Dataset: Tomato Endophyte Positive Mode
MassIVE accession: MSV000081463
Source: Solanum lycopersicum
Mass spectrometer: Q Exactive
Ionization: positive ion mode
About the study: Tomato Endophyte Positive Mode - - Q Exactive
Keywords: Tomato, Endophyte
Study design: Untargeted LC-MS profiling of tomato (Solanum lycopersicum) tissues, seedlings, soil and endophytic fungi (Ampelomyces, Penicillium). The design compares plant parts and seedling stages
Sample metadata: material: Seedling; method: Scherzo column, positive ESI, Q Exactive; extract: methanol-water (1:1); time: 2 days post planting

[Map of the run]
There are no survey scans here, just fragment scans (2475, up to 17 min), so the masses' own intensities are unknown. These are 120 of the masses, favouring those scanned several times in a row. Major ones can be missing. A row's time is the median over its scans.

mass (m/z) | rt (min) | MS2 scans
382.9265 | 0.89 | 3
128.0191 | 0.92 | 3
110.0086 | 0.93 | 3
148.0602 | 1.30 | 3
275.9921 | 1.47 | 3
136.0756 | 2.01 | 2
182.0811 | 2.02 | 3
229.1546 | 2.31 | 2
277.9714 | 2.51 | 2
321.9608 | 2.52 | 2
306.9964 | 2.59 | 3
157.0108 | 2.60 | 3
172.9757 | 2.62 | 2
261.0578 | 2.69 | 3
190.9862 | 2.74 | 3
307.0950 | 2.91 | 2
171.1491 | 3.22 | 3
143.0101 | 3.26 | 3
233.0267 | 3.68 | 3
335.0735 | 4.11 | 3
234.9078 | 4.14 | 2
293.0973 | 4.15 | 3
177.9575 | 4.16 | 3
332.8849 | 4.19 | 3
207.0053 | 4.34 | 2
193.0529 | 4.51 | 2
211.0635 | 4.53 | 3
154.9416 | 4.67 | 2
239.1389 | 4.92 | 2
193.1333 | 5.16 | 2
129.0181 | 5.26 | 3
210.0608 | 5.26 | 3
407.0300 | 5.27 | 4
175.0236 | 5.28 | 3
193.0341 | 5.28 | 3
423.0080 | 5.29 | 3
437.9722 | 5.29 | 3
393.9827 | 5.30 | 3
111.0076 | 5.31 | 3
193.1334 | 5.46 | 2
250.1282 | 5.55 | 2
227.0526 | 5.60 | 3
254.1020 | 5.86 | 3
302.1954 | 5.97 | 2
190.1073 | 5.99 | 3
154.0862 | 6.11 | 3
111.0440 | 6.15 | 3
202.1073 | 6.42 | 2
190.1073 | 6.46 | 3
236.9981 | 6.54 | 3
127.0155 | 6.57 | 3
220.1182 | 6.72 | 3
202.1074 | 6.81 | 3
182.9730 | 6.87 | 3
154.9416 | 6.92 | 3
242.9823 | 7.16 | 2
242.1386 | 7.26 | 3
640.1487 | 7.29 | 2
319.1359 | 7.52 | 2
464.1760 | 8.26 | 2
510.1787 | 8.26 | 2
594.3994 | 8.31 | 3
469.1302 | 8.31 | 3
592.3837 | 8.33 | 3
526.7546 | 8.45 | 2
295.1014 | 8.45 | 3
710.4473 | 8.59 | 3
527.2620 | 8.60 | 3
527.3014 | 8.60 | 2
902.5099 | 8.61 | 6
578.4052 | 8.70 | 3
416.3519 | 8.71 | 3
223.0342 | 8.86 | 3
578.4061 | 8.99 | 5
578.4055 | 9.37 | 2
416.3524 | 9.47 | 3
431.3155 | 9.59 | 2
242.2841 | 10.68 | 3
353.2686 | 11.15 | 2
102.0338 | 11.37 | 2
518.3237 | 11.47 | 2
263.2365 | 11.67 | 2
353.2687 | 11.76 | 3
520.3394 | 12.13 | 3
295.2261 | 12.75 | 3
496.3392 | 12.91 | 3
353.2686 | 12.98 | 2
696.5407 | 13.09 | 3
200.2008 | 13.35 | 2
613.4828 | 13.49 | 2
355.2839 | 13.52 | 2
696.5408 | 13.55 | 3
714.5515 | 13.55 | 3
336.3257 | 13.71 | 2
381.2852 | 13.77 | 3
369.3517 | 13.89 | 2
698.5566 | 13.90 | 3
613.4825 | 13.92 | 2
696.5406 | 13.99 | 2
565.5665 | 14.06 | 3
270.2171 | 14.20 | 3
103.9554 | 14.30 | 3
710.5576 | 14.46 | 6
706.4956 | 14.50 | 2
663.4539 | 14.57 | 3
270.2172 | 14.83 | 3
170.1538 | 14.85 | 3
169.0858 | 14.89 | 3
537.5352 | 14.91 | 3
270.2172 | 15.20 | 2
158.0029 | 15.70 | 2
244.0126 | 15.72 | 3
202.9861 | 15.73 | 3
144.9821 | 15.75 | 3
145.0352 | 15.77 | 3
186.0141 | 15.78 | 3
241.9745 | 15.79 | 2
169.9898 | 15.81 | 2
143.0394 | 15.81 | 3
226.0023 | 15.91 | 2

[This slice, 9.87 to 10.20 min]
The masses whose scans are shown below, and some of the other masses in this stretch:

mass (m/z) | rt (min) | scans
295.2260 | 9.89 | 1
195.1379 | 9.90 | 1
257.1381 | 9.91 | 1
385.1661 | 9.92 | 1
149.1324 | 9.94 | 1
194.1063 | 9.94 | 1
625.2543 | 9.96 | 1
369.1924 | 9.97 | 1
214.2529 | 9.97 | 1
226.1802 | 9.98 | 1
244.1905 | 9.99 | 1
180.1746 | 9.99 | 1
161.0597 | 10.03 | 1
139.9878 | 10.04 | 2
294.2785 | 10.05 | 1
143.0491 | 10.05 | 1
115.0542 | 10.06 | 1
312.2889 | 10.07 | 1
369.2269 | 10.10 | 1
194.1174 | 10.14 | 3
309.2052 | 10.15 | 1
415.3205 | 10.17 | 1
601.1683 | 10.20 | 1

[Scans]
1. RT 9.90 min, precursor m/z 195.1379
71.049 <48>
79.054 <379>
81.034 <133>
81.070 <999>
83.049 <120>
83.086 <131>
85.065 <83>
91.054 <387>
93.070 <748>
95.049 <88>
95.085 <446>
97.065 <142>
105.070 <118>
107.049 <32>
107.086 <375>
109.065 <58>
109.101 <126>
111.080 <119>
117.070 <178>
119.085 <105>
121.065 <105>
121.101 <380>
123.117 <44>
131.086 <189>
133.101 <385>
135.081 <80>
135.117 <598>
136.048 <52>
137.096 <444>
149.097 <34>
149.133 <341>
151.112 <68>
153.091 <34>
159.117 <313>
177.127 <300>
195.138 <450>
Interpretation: Ion formula C12H19O2+; adduct and structure open. Estimated probability 1.00.
Assigned peaks:
- m/z 71.049 C4H7O+
- m/z 79.054 C6H7+
- m/z 81.034 C5H5O+
- m/z 81.070 C6H9+
- m/z 83.049 C5H7O+
- m/z 83.086 C6H11+
- m/z 85.065 C5H9O+
- m/z 91.054 C7H7+
- m/z 93.070 C7H9+
- m/z 95.049 C6H7O+
- m/z 95.085 C7H11+
- m/z 97.065 C6H9O+ (loss of C6H10O)
- m/z 105.070 C8H9+ (loss of C4H10O2)
- m/z 107.086 C8H11+ (loss of C4H8O2)
- m/z 109.065 C7H9O+ (loss of C5H10O)
- m/z 109.101 C8H13+ (loss of C4H6O2)
- m/z 111.080 C7H11O+ (loss of C5H8O)
- m/z 117.070 C9H9+
- m/z 119.085 C9H11+ (loss of C3H8O2)
- m/z 121.065 C8H9O+ (loss of C4H10O)
- m/z 121.101 C9H13+ (loss of C3H6O2)
- m/z 123.117 C9H15+ (loss of C3H4O2)
- m/z 131.086 C10H11+
- m/z 133.101 C10H13+ (loss of C2H6O2)
- m/z 135.081 C9H11O+ (loss of C3H8O)
- m/z 135.117 C10H15+ (loss of C2H4O2)
- m/z 137.096 C9H13O+ (loss of C3H6O)
- m/z 149.133 C11H17+ (loss of CH2O2)
- m/z 151.112 C10H15O+ (loss of C2H4O)
- m/z 159.117 C12H15+ (loss of 2 H2O)
- m/z 177.127 C12H17O+ (loss of H2O)
- m/z 195.138 C12H19O2+ precursor

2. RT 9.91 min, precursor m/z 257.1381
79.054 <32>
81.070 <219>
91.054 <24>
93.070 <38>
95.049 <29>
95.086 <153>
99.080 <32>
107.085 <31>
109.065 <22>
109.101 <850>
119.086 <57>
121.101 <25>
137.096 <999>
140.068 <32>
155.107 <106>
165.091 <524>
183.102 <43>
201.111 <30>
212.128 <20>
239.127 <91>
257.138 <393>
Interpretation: Ion formula C13H21O5+; adduct and structure open. Estimated probability 0.96.
Assigned peaks:
- m/z 81.070 C6H9+
- m/z 95.086 C7H11+
- m/z 109.101 C8H13+
- m/z 119.086 C9H11+
- m/z 137.096 C9H13O+
- m/z 155.107 C9H15O2+
- m/z 165.091 C10H13O2+ (loss of C3H8O3)
- m/z 183.102 C10H15O3+ (loss of C3H6O2)
- m/z 239.127 C13H19O4+ (loss of H2O)
- m/z 257.138 C13H21O5+ precursor

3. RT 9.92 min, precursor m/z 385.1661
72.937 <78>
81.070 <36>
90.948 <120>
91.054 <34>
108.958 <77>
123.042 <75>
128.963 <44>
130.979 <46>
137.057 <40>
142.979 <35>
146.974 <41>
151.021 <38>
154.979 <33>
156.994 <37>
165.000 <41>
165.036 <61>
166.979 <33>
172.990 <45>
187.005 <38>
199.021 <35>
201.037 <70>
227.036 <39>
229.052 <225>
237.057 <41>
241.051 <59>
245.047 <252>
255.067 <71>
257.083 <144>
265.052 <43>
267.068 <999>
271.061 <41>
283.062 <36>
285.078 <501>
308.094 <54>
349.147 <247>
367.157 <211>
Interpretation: Likely iron adduct ion: FeC18H33O5+. Estimated probability 0.80.

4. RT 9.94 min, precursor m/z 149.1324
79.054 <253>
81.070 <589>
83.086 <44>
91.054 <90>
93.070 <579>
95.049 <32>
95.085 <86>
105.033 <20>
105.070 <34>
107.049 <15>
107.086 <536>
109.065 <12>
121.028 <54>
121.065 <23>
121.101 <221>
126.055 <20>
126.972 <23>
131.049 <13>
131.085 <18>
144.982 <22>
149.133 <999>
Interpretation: Ion formula C11H17+; adduct and structure open. Estimated probability 1.00.
Assigned peaks:
- m/z 79.054 C6H7+ (loss of C5H10)
- m/z 81.070 C6H9+ (loss of C5H8)
- m/z 83.086 C6H11+ (loss of C5H6)
- m/z 91.054 C7H7+ (loss of C4H10)
- m/z 93.070 C7H9+ (loss of C4H8)
- m/z 95.085 C7H11+ (loss of C4H6)
- m/z 105.070 C8H9+ (loss of C3H8)
- m/z 107.086 C8H11+ (loss of C3H6)
- m/z 121.101 C9H13+ (loss of C2H4)
- m/z 149.133 C11H17+ precursor

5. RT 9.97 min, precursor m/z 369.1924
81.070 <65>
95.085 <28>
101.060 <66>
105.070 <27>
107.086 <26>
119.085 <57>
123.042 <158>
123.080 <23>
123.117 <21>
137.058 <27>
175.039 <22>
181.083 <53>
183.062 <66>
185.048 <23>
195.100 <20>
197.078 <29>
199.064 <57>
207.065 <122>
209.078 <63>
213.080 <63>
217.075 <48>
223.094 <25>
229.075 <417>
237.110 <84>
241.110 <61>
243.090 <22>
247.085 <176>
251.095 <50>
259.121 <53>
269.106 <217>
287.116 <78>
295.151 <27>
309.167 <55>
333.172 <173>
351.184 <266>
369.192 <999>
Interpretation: Precursor loses 2 H2O to 333.172. Fragments with one fitting formula: 119.085 C9H11+, 107.086 C8H11+, 105.070 C8H9+, 101.060 C5H9O2+, 95.085 C7H11+, 81.070 C6H9+.

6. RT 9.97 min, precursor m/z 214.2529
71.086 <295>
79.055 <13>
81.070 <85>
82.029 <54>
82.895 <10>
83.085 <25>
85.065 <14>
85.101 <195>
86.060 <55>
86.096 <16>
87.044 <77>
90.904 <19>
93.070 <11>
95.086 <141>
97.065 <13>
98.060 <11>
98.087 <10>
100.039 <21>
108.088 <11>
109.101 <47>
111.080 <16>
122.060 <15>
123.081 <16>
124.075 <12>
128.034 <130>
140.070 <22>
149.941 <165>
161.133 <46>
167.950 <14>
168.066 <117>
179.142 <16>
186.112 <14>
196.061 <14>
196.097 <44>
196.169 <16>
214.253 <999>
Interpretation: Ion formula C14H32N+; adduct and structure open.

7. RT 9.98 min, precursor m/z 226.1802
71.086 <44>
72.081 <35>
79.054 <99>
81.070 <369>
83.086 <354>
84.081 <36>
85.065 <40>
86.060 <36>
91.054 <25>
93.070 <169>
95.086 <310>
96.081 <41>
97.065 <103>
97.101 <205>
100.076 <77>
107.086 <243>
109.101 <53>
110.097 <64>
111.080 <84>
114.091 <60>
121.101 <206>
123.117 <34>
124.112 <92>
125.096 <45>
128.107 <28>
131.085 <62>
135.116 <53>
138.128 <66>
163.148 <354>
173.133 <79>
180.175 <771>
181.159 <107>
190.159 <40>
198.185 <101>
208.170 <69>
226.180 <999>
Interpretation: Level 3: related to the [M+H-H2O]+ ion of Brassylic acid, O=C(O)CCCCCCCCCCCC(=O)O, with +HN -O (-0.9840 Da). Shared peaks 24, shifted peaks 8. Ion formula C13H24NO2+. Suggests O replaced by NH (such as acid to amide). The formula is firmer than the structure.
Assigned peaks:
- m/z 79.054 C6H7+
- m/z 81.070 C6H9+
- m/z 83.086 C6H11+
- m/z 84.081 C5H10N+
- m/z 85.065 C5H9O+
- m/z 91.054 C7H7+
- m/z 93.070 C7H9+
- m/z 95.086 C7H11+
- m/z 96.081 C6H10N+
- m/z 97.065 C6H9O+
- m/z 97.101 C7H13+
- m/z 100.076 C5H10NO+
- m/z 107.086 C8H11+
- m/z 109.101 C8H13+
- m/z 110.097 C7H12N+
- m/z 111.080 C7H11O+
- m/z 114.091 C6H12NO+
- m/z 121.101 C9H13+
- m/z 123.117 C9H15+
- m/z 124.112 C8H14N+
- m/z 125.096 C8H13O+
- m/z 128.107 C7H14NO+ (loss of C6H10O)
- m/z 131.085 C10H11+
- m/z 135.116 C10H15+ (loss of C3H9NO2)
- m/z 138.128 C9H16N+ (loss of C4H8O2)
- m/z 163.148 C12H19+ (loss of CH5NO2)
- m/z 173.133 C13H17+ (loss of 2 H2O + NH3)
- m/z 180.175 C12H22N+ (loss of CH2O2)
- m/z 181.159 C12H21O+ (loss of CH3NO)
- m/z 190.159 C13H20N+ (loss of 2 H2O)
- m/z 208.170 C13H22NO+ (loss of H2O)
- m/z 226.180 C13H24NO2+ precursor

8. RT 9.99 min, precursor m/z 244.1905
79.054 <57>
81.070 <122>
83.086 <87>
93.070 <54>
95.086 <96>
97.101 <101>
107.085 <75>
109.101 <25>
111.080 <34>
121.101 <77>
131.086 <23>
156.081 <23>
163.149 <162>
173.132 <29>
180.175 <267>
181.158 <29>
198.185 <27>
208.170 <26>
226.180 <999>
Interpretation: C13H26NO3+; most likely C13H25NO3 as [M+H]+. No structure assigned. Estimated probability 0.97. Likely class: Fatty Acyls.
Assigned peaks:
- m/z 79.054 C6H7+
- m/z 81.070 C6H9+
- m/z 83.086 C6H11+
- m/z 93.070 C7H9+
- m/z 95.086 C7H11+
- m/z 97.101 C7H13+
- m/z 107.085 C8H11+
- m/z 121.101 C9H13+
- m/z 163.149 C12H19+
- m/z 180.175 C12H22N+ (loss of CH2O2 + H2O)
- m/z 226.180 C13H24NO2+ (loss of H2O)
Ranked candidates for C13H25NO3 [M+H]+:
- 0.21 13-amino-13-oxotridecanoic acid, NC(=O)CCCCCCCCCCCC(=O)O (in silico)
- 0.79 none of these

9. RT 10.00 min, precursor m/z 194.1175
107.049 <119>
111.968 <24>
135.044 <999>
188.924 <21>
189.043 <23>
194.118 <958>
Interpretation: Tentatively (4-carboxyphenyl)methyl-trimethylazanium, C[N+](C)(C)Cc1ccc(C(=O)O)cc1 or a related isomer (C11H16NO2, [M]+). Estimated probability 0.52.
Assigned peaks:
- m/z 107.049 C7H7O+ (loss of C4H9NO)
- m/z 135.044 C8H7O2+ (loss of C3H9N)
- m/z 194.118 C11H16NO2+ precursor
Ranked candidates for C11H16NO2 [M]+:
- 0.45 (4-carboxyphenyl)methyl-trimethylazanium, C[N+](C)(C)Cc1ccc(C(=O)O)cc1
- 0.06 (3-carboxyphenyl)methyl-trimethylazanium, C[N+](C)(C)Cc1cccc(C(=O)O)c1
- 0.49 none of these

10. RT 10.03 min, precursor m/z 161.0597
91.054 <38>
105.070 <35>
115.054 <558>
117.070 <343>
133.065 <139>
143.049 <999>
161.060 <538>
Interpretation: C10H9O2+; most likely C10H8O2 as [M+H]+. No structure assigned. Estimated probability 0.88.
Assigned peaks:
- m/z 115.054 C9H7+ (loss of CH2O2)
- m/z 117.070 C9H9+ (loss of CO2)
- m/z 133.065 C9H9O+ (loss of CO)
- m/z 143.049 C10H7O+ (loss of H2O)
- m/z 161.060 C10H9O2+ precursor

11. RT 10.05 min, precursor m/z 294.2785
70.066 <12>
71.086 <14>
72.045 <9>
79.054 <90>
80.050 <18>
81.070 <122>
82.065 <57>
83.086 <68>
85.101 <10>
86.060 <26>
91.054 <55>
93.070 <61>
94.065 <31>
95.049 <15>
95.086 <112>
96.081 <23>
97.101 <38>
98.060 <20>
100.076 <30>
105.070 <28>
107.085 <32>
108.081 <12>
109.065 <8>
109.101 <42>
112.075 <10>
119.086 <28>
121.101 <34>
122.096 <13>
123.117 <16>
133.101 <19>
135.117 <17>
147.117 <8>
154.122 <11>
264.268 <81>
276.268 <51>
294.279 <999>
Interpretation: Ion formula C19H36NO+; adduct and structure open. Estimated probability 0.94.
Assigned peaks:
- m/z 70.066 C4H8N+
- m/z 71.086 C5H11+
- m/z 72.045 C3H6NO+
- m/z 79.054 C6H7+
- m/z 80.050 C5H6N+
- m/z 81.070 C6H9+
- m/z 82.065 C5H8N+
- m/z 83.086 C6H11+
- m/z 85.101 C6H13+
- m/z 86.060 C4H8NO+
- m/z 91.054 C7H7+
- m/z 93.070 C7H9+
- m/z 94.065 C6H8N+
- m/z 95.049 C6H7O+
- m/z 95.086 C7H11+
- m/z 96.081 C6H10N+
- m/z 97.101 C7H13+
- m/z 98.060 C5H8NO+
- m/z 100.076 C5H10NO+
- m/z 105.070 C8H9+
- m/z 107.085 C8H11+
- m/z 108.081 C7H10N+
- m/z 109.065 C7H9O+
- m/z 109.101 C8H13+
- m/z 112.075 C6H10NO+
- m/z 119.086 C9H11+
- m/z 121.101 C9H13+
- m/z 122.096 C8H12N+
- m/z 123.117 C9H15+
- m/z 133.101 C10H13+
- m/z 135.117 C10H15+
- m/z 147.117 C11H15+
- m/z 154.122 C9H16NO+
- m/z 264.268 C18H34N+ (loss of CH2O)
- m/z 276.268 C19H34N+ (loss of H2O)
- m/z 294.279 C19H36NO+ precursor

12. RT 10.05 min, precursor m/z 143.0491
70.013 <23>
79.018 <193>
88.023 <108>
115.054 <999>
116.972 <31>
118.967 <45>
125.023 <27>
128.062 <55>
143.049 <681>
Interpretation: Appears at about the same time as scan 10, and the two masses fit one molecule, C10H8O2, as [M+H]+ there and [M+H-H2O]+ here. That would make the ion C10H7O+.
Assigned peaks:
- m/z 79.018 C5H3O+ (loss of C5H4)
- m/z 115.054 C9H7+ (loss of CO)
- m/z 143.049 C10H7O+ precursor

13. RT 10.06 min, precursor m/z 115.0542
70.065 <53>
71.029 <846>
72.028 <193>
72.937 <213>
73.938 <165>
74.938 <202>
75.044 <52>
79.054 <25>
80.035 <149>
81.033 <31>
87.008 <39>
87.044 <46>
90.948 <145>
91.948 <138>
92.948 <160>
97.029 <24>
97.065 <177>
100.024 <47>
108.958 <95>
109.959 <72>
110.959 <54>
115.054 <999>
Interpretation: Ion formula C9H7+; adduct and structure open. May be an in-source fragment. Much of the strong signal is not assigned to this ion.

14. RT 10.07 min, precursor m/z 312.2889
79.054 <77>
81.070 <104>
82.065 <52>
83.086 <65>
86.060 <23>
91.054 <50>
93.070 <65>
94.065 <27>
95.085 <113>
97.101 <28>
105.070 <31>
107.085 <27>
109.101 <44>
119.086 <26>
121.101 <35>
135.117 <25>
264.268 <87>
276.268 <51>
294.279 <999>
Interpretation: Tentatively the lipid SPB 19:2;O2 (C19H37NO2, [M+H]+). Estimated probability 0.84.
Assigned peaks:
- m/z 79.054 C6H7+
- m/z 81.070 C6H9+
- m/z 82.065 C5H8N+
- m/z 83.086 C6H11+
- m/z 91.054 C7H7+
- m/z 93.070 C7H9+
- m/z 95.085 C7H11+
- m/z 109.101 C8H13+
- m/z 264.268 C18H34N+ (loss of CH4O2)
- m/z 276.268 C19H34N+ (loss of 2 H2O)
- m/z 294.279 C19H36NO+ (loss of H2O)

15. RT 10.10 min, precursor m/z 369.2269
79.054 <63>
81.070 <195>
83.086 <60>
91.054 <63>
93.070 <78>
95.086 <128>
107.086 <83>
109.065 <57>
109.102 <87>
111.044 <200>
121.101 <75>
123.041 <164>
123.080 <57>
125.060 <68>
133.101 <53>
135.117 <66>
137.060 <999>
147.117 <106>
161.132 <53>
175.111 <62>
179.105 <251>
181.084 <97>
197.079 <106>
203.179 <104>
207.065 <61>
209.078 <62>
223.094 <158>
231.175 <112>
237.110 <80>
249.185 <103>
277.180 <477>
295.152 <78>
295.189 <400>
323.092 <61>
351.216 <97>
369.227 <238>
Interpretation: Ion formula C20H33O6+; adduct and structure open. Estimated probability 0.95.
Assigned peaks:
- m/z 79.054 C6H7+
- m/z 81.070 C6H9+
- m/z 83.086 C6H11+
- m/z 91.054 C7H7+
- m/z 93.070 C7H9+
- m/z 95.086 C7H11+
- m/z 107.086 C8H11+
- m/z 109.065 C7H9O+
- m/z 109.102 C8H13+
- m/z 111.044 C6H7O2+
- m/z 121.101 C9H13+
- m/z 123.080 C8H11O+
- m/z 125.060 C7H9O2+
- m/z 133.101 C10H13+
- m/z 135.117 C10H15+
- m/z 137.060 C8H9O2+
- m/z 147.117 C11H15+
- m/z 161.132 C12H17+
- m/z 175.111 C12H15O+
- m/z 203.179 C15H23+
- m/z 231.175 C16H23O+
- m/z 249.185 C16H25O2+
- m/z 277.180 C17H25O3+ (loss of C3H8O3)
- m/z 295.189 C17H27O4+ (loss of C3H6O2)
- m/z 351.216 C20H31O5+ (loss of H2O)
- m/z 369.227 C20H33O6+ precursor

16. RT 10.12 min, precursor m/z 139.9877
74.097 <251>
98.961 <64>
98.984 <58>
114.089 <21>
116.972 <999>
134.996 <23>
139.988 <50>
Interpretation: Reads as inorganic or metal-containing ion. Estimated probability 0.80.

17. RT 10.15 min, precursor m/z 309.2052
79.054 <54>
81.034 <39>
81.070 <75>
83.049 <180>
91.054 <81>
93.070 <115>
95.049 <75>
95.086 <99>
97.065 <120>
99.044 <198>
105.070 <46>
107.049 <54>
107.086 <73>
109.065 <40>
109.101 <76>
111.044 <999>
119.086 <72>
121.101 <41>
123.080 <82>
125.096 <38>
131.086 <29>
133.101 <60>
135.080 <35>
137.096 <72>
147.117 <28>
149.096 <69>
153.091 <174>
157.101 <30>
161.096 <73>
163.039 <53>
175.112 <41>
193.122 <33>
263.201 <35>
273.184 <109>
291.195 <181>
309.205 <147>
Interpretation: Ion formula C18H29O4+; adduct and structure open. Estimated probability 0.99.
Assigned peaks:
- m/z 79.054 C6H7+
- m/z 81.070 C6H9+
- m/z 83.049 C5H7O+
- m/z 91.054 C7H7+
- m/z 93.070 C7H9+
- m/z 95.049 C6H7O+
- m/z 95.086 C7H11+
- m/z 97.065 C6H9O+
- m/z 99.044 C5H7O2+
- m/z 105.070 C8H9+
- m/z 107.049 C7H7O+
- m/z 107.086 C8H11+
- m/z 109.065 C7H9O+
- m/z 109.101 C8H13+
- m/z 111.044 C6H7O2+
- m/z 119.086 C9H11+
- m/z 121.101 C9H13+
- m/z 123.080 C8H11O+
- m/z 133.101 C10H13+
- m/z 137.096 C9H13O+
- m/z 149.096 C10H13O+
- m/z 153.091 C9H13O2+
- m/z 161.096 C11H13O+
- m/z 163.039 C9H7O3+
- m/z 175.112 C12H15O+
- m/z 273.184 C18H25O2+ (loss of 2 H2O)
- m/z 291.195 C18H27O3+ (loss of H2O)
- m/z 309.205 C18H29O4+ precursor

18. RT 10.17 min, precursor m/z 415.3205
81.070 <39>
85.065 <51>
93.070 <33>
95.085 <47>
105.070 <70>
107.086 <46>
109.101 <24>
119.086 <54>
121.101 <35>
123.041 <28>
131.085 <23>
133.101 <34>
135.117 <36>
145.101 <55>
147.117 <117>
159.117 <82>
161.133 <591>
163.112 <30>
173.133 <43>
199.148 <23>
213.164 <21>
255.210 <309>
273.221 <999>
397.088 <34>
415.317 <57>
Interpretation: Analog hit: Tigogenin | CC1CCC2(OC1)OC1CC3C4CCC5CC(O)CCC5(C)C4CCC3(C)C1C2C | [M+H]+ | delta -2.0157 | -H2. (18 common, 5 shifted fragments) So [M+H]+ of C27H42O3. Reads as two fewer hydrogens (one more ring or double bond). The link is tentative.
Assigned peaks:
- m/z 81.070 C6H9+
- m/z 93.070 C7H9+
- m/z 95.085 C7H11+
- m/z 105.070 C8H9+
- m/z 107.086 C8H11+
- m/z 109.101 C8H13+
- m/z 119.086 C9H11+
- m/z 121.101 C9H13+
- m/z 131.085 C10H11+
- m/z 133.101 C10H13+
- m/z 135.117 C10H15+
- m/z 145.101 C11H13+
- m/z 147.117 C11H15+
- m/z 159.117 C12H15+
- m/z 161.133 C12H17+
- m/z 173.133 C13H17+
- m/z 199.148 C15H19+
- m/z 213.164 C16H21+
- m/z 255.210 C19H27+
- m/z 273.221 C19H29O+
- m/z 415.317 C27H43O3+ precursor

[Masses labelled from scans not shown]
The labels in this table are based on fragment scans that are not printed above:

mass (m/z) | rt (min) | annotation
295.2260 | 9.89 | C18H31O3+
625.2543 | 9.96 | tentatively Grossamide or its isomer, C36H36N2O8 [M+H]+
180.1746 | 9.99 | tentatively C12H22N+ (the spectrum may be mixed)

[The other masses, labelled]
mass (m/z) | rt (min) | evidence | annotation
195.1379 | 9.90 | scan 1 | C12H19O2+
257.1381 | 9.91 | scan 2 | C13H21O5+
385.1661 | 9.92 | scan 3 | probably an iron adduct ion
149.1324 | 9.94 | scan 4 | C11H17+
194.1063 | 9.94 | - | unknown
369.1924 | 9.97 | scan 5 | unknown
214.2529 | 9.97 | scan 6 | probably C14H32N+
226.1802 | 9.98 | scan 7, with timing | probably [M+H-H2O]+ of the molecule that gives 244.1905 (C13H25NO3)
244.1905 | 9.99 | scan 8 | probably C13H25NO3 [M+H]+
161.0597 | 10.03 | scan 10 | probably C10H8O2 [M+H]+
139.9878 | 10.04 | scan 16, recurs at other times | probably an inorganic or metal-containing ion (perhaps background, or a peak's tail)
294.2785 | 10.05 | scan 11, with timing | probably [M+H-H2O]+ of the molecule that gives 312.2889 (tentatively SPB 19:2;O2)
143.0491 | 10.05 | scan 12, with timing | probably [M+H-H2O]+ of the molecule that gives 161.0597 (C10H8O2)
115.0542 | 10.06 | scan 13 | probably C9H7+ (the spectrum may be mixed)
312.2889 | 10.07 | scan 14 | tentatively SPB 19:2;O2, C19H37NO2 [M+H]+
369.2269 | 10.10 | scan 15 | C20H33O6+
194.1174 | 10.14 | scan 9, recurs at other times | tentatively (4-carboxyphenyl)methyl-trimethylazanium or an isomer, C11H16NO2 [M]+, usually a lab contaminant (perhaps background, or a peak's tail)
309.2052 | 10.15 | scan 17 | C18H29O4+
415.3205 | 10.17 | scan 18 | probably C27H42O3 [M+H]+
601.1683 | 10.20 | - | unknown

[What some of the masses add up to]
- At 9.99 min, 2 masses probably come from one molecule, C13H25NO3: 244.1905 [M+H]+ and 226.1802 [M+H-H2O]+.
- At 10.03 min, 2 masses probably come from one molecule, C10H8O2: 161.0597 [M+H]+ and 143.0491 [M+H-H2O]+.
- At 10.07 min, 2 masses probably come from one molecule, tentatively SPB 19:2;O2 (C19H37NO2): 312.2889 [M+H]+ and 294.2785 [M+H-H2O]+.